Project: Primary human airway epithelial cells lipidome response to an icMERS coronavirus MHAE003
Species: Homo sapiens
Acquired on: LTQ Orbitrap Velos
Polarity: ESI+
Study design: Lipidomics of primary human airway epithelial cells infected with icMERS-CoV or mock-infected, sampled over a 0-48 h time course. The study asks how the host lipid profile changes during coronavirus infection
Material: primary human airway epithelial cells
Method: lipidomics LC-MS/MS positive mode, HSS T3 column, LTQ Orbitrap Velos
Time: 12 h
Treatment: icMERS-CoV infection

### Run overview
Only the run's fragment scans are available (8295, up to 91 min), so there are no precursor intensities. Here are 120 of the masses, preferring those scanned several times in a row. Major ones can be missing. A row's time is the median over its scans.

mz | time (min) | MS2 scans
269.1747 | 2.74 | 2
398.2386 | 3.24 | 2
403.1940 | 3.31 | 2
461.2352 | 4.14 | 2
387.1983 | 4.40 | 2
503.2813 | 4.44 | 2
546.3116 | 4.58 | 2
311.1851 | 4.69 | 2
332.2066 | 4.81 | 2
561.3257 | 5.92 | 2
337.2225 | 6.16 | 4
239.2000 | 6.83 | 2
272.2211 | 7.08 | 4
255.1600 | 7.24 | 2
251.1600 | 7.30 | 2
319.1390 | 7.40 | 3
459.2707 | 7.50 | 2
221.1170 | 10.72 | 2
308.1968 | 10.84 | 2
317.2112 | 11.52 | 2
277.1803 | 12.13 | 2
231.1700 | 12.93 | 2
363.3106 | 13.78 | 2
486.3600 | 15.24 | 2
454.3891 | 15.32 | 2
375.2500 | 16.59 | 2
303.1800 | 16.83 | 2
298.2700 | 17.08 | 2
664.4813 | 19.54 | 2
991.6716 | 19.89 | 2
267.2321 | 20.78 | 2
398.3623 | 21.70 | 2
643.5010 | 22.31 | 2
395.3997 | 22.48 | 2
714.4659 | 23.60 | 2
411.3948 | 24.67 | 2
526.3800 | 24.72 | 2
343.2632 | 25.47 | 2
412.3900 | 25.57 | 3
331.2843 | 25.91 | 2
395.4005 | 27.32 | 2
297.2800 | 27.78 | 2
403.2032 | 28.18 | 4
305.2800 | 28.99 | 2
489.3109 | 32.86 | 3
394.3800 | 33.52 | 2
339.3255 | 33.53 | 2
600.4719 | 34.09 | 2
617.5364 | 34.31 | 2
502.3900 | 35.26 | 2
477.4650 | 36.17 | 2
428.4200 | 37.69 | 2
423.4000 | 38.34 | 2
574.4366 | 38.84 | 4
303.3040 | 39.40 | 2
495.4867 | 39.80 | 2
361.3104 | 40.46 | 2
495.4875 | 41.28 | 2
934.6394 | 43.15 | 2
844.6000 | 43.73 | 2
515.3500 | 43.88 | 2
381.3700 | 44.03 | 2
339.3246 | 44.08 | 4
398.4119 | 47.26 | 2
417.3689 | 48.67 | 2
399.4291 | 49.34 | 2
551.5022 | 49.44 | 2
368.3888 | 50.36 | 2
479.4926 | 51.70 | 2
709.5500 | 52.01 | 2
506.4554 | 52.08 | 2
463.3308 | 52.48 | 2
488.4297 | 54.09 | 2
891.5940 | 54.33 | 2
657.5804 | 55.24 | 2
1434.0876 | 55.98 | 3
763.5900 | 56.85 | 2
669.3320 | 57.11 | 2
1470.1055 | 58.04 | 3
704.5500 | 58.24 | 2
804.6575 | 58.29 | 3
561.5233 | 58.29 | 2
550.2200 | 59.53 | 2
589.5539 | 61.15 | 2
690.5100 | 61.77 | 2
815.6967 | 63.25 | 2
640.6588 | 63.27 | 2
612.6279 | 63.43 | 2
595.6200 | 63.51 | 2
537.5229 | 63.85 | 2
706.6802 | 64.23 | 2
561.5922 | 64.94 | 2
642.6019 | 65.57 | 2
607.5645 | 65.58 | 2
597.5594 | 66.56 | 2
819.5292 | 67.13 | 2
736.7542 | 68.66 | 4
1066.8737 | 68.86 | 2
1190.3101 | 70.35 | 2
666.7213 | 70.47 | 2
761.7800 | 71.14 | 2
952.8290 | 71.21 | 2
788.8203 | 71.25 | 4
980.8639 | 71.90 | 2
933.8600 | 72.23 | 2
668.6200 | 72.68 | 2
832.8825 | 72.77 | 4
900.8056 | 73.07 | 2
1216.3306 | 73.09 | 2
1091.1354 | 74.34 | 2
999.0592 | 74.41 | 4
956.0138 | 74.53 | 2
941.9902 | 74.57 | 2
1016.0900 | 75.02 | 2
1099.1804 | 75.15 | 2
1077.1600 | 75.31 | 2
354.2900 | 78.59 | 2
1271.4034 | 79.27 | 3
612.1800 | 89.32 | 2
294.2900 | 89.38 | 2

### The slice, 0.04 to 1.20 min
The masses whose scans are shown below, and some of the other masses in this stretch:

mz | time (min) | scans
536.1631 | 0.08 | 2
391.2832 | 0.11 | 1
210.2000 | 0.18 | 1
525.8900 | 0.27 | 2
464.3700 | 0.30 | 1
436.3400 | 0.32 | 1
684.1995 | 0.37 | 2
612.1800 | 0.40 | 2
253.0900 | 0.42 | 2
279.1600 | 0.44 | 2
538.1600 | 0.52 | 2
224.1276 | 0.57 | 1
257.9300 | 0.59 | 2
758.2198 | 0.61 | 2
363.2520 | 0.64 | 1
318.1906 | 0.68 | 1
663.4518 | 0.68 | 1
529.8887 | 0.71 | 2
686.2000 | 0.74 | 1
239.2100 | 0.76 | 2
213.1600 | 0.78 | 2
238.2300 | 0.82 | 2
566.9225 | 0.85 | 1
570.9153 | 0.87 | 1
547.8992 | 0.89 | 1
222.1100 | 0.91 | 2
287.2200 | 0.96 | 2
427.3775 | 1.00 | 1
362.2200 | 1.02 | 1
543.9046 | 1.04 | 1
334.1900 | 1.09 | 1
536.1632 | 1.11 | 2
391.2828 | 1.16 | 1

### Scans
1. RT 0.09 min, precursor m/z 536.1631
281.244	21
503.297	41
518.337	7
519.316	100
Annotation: Best ion formula, uncertain: C26H26F4N3O3S+. This scan alone may not settle the call. Much of the strong signal is not assigned to this ion.

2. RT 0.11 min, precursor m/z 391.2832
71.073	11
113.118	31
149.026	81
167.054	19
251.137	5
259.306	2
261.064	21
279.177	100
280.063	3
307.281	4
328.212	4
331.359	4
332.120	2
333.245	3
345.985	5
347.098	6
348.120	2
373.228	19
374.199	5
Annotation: Best ion formula, uncertain: C24H39O4+. Much of the strong signal is not assigned to this ion.

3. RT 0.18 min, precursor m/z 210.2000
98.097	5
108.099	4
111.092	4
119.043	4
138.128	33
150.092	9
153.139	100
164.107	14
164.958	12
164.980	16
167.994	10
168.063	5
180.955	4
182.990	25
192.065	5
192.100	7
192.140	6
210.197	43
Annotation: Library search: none. Formula: undetermined.

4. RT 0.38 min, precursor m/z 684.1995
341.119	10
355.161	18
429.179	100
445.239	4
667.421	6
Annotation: Reads as siloxane background ion. This scan alone may not settle the call. (p = 0.93)

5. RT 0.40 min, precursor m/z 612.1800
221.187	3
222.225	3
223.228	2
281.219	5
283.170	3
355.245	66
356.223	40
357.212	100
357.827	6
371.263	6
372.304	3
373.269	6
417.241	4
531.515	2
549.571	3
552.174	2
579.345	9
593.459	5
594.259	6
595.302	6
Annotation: Reads as siloxane background ion. This scan alone may not settle the call. (p = 0.78)

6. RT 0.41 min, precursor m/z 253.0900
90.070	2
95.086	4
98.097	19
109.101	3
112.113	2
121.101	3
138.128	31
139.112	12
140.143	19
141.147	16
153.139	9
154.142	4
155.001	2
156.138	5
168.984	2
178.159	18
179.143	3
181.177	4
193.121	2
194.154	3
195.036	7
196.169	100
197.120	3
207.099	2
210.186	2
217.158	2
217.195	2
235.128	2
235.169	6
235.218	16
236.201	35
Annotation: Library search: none. Formula: undetermined.

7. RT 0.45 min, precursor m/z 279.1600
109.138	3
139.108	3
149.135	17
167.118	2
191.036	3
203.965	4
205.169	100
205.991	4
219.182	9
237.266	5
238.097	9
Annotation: Best ion formula, uncertain: C16H23O4+. This scan alone may not settle the call. Much of the strong signal is not assigned to this ion.

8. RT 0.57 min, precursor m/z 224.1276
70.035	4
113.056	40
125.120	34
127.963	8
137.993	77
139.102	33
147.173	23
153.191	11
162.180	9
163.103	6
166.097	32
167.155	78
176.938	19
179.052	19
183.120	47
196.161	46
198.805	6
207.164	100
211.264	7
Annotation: The ion is C12H18NO3+. This scan alone may not settle the call. Much of the strong signal is not assigned to this ion.

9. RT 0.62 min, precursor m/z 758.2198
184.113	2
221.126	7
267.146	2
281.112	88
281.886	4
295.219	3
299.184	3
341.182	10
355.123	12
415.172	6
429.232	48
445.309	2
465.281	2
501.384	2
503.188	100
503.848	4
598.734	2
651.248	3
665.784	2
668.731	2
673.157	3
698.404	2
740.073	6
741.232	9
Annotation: Reads as siloxane background ion. This scan alone may not settle the call. (p = 0.93)

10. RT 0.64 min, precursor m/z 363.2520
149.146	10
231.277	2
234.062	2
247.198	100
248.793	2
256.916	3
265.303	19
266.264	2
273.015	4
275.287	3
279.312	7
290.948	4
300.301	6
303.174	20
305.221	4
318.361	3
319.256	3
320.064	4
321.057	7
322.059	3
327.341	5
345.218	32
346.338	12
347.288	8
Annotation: Best ion formula, uncertain: C22H35O4+. This scan alone may not settle the call. Much of the strong signal is not assigned to this ion.

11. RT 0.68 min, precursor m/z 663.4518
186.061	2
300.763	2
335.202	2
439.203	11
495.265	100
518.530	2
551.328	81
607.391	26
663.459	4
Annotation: [M+H]+ of C42H63O4P, probably Tris(2,4-di-tert-butylphenyl)phosphate, CC(C)(C)c1ccc(OP(=O)(Oc2ccc(C(C)(C)C)cc2C(C)(C)C)Oc2ccc(C(C)(C)C)cc2C(C)(C)C)c(C(C)(C)C)c1. (p = 0.80). Likely class: Organic phosphoric acids and derivatives.
Structure candidates for C42H63O4P [M+H]+, most likely first: Tris(2,4-di-tert-butylphenyl)phosphate, CC(C)(C)c1ccc(OP(=O)(Oc2ccc(C(C)(C)C)cc2C(C)(C)C)Oc2ccc(C(C)(C)C)cc2C(C)(C)C)c(C(C)(C)C)c1: 0.80; tris(3,5-ditert-butylphenyl) phosphate, CC(C)(C)c1cc(OP(=O)(Oc2cc(C(C)(C)C)cc(C(C)(C)C)c2)Oc2cc(C(C)(C)C)cc(C(C)(C)C)c2)cc(C(C)(C)C)c1: 0.04; not listed: 0.16
Annotated peaks: 663.459 C42H64O4P+ (precursor); 607.391 C38H56O4P+ loss of C4H8; 551.328 C34H48O4P+; 495.265 C30H40O4P+; 439.203 C26H32O4P+

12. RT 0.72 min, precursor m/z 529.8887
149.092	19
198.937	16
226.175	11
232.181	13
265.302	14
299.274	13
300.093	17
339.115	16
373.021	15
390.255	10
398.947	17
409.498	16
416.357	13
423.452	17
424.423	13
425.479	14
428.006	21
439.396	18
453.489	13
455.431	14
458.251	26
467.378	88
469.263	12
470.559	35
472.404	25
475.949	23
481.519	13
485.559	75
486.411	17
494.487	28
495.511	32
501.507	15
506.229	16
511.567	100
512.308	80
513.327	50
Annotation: Reads as inorganic or metal-containing ion. This scan alone may not settle the call. (p = 0.78)

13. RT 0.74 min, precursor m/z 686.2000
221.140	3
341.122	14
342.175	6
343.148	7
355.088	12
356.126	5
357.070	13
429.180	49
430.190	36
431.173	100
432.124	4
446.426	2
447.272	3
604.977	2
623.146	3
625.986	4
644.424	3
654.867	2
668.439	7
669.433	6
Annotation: Reads as siloxane background ion. This scan alone may not settle the call. (p = 0.93)

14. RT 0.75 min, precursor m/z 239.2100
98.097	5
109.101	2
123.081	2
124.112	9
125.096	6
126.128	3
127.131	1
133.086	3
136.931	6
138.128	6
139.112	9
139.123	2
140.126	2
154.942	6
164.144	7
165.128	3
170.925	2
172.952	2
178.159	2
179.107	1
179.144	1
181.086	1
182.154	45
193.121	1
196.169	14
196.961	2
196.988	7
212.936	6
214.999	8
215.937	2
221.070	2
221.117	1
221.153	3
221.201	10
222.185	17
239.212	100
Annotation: The ion is C14H27N2O+. (p = 0.95).
Annotated peaks: 239.212 C14H27N2O+ (precursor); 222.185 C14H24NO+ loss of NH3; 221.201 C14H25N2+ loss of H2O; 196.169 C12H22NO+ loss of C2H5N; 182.154 C11H20NO+ loss of C3H7N; 178.159 C12H20N+ loss of C2H7NO; 165.128 C11H17O+ loss of C3H10N2; 164.144 C11H18N+ loss of C3H9NO; 139.112 C9H15O+; 138.128 C9H16N+; 126.128 C8H16N+; 125.096 C8H13O+; 124.112 C8H14N+; 109.101 C8H13+; 98.097 C6H12N+

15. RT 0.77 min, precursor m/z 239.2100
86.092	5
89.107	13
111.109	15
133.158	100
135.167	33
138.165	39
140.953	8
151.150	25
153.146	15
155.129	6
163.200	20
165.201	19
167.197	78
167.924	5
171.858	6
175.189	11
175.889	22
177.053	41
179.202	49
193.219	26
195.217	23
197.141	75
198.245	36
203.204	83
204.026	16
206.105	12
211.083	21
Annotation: The ion is C14H27N2O+. This scan alone may not settle the call. Much of the strong signal is not assigned to this ion.

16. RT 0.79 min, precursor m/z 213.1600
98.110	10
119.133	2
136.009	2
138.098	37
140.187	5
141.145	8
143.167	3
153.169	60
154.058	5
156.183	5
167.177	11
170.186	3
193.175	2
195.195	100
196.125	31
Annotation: The ion is C11H21N2O2+. This scan alone may not settle the call. Much of the strong signal is not assigned to this ion.

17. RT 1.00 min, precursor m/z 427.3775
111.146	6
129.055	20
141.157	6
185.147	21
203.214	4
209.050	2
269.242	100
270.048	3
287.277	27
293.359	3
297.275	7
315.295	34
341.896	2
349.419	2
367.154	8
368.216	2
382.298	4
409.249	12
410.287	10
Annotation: Best ion formula, uncertain: C26H51O4+. Much of the strong signal is not assigned to this ion.

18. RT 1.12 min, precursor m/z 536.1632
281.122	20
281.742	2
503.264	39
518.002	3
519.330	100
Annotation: Reads as siloxane background ion. This scan alone may not settle the call. (p = 0.93)

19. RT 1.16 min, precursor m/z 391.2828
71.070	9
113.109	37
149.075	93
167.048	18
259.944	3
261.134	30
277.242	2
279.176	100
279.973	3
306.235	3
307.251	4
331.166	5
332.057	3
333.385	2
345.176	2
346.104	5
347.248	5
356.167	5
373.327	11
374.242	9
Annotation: Best ion formula, uncertain: C24H39O4+. This scan alone may not settle the call. Much of the strong signal is not assigned to this ion.

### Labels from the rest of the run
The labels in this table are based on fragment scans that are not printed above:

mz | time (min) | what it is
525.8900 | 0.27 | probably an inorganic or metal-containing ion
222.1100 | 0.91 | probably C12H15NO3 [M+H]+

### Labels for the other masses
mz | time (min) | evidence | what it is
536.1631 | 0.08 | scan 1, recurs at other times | tentatively C26H26F4N3O3S+ (the spectrum may be mixed) (perhaps background, or a peak's tail)
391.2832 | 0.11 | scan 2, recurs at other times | tentatively C24H39O4+ (the spectrum may be mixed) (perhaps background, or a peak's tail)
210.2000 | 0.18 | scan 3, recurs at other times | unassigned (perhaps background, or a peak's tail)
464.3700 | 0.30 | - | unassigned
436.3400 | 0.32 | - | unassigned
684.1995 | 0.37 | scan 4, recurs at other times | probably a siloxane background ion (perhaps background, or a peak's tail)
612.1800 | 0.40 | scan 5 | probably a siloxane background ion
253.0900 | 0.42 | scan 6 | unassigned
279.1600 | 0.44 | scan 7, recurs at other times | tentatively C16H23O4+ (the spectrum may be mixed) (perhaps background, or a peak's tail)
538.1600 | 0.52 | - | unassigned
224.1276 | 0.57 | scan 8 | probably C12H18NO3+ (the spectrum may be mixed)
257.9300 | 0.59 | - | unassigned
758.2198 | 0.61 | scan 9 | probably a siloxane background ion
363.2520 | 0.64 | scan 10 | tentatively C22H35O4+ (the spectrum may be mixed)
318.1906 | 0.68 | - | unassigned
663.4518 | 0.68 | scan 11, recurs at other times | likely Tris(2,4-di-tert-butylphenyl)phosphate, C42H63O4P [M+H]+, usually a lab contaminant (perhaps background, or a peak's tail)
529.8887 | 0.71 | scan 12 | probably an inorganic or metal-containing ion
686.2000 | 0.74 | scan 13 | probably a siloxane background ion
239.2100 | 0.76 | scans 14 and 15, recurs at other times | C14H27N2O+ (perhaps background, or a peak's tail)
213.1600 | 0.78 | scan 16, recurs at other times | probably C11H21N2O2+ (the spectrum may be mixed) (perhaps background, or a peak's tail)
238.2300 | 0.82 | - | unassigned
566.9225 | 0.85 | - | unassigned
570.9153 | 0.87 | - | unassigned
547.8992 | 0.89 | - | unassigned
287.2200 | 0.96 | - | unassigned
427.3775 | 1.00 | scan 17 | tentatively C26H51O4+ (the spectrum may be mixed)
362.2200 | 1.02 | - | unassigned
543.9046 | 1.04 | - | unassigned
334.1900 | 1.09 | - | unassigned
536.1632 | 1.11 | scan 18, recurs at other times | probably a siloxane background ion (perhaps background, or a peak's tail)
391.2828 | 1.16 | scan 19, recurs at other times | tentatively C24H39O4+ (the spectrum may be mixed) (perhaps background, or a peak's tail)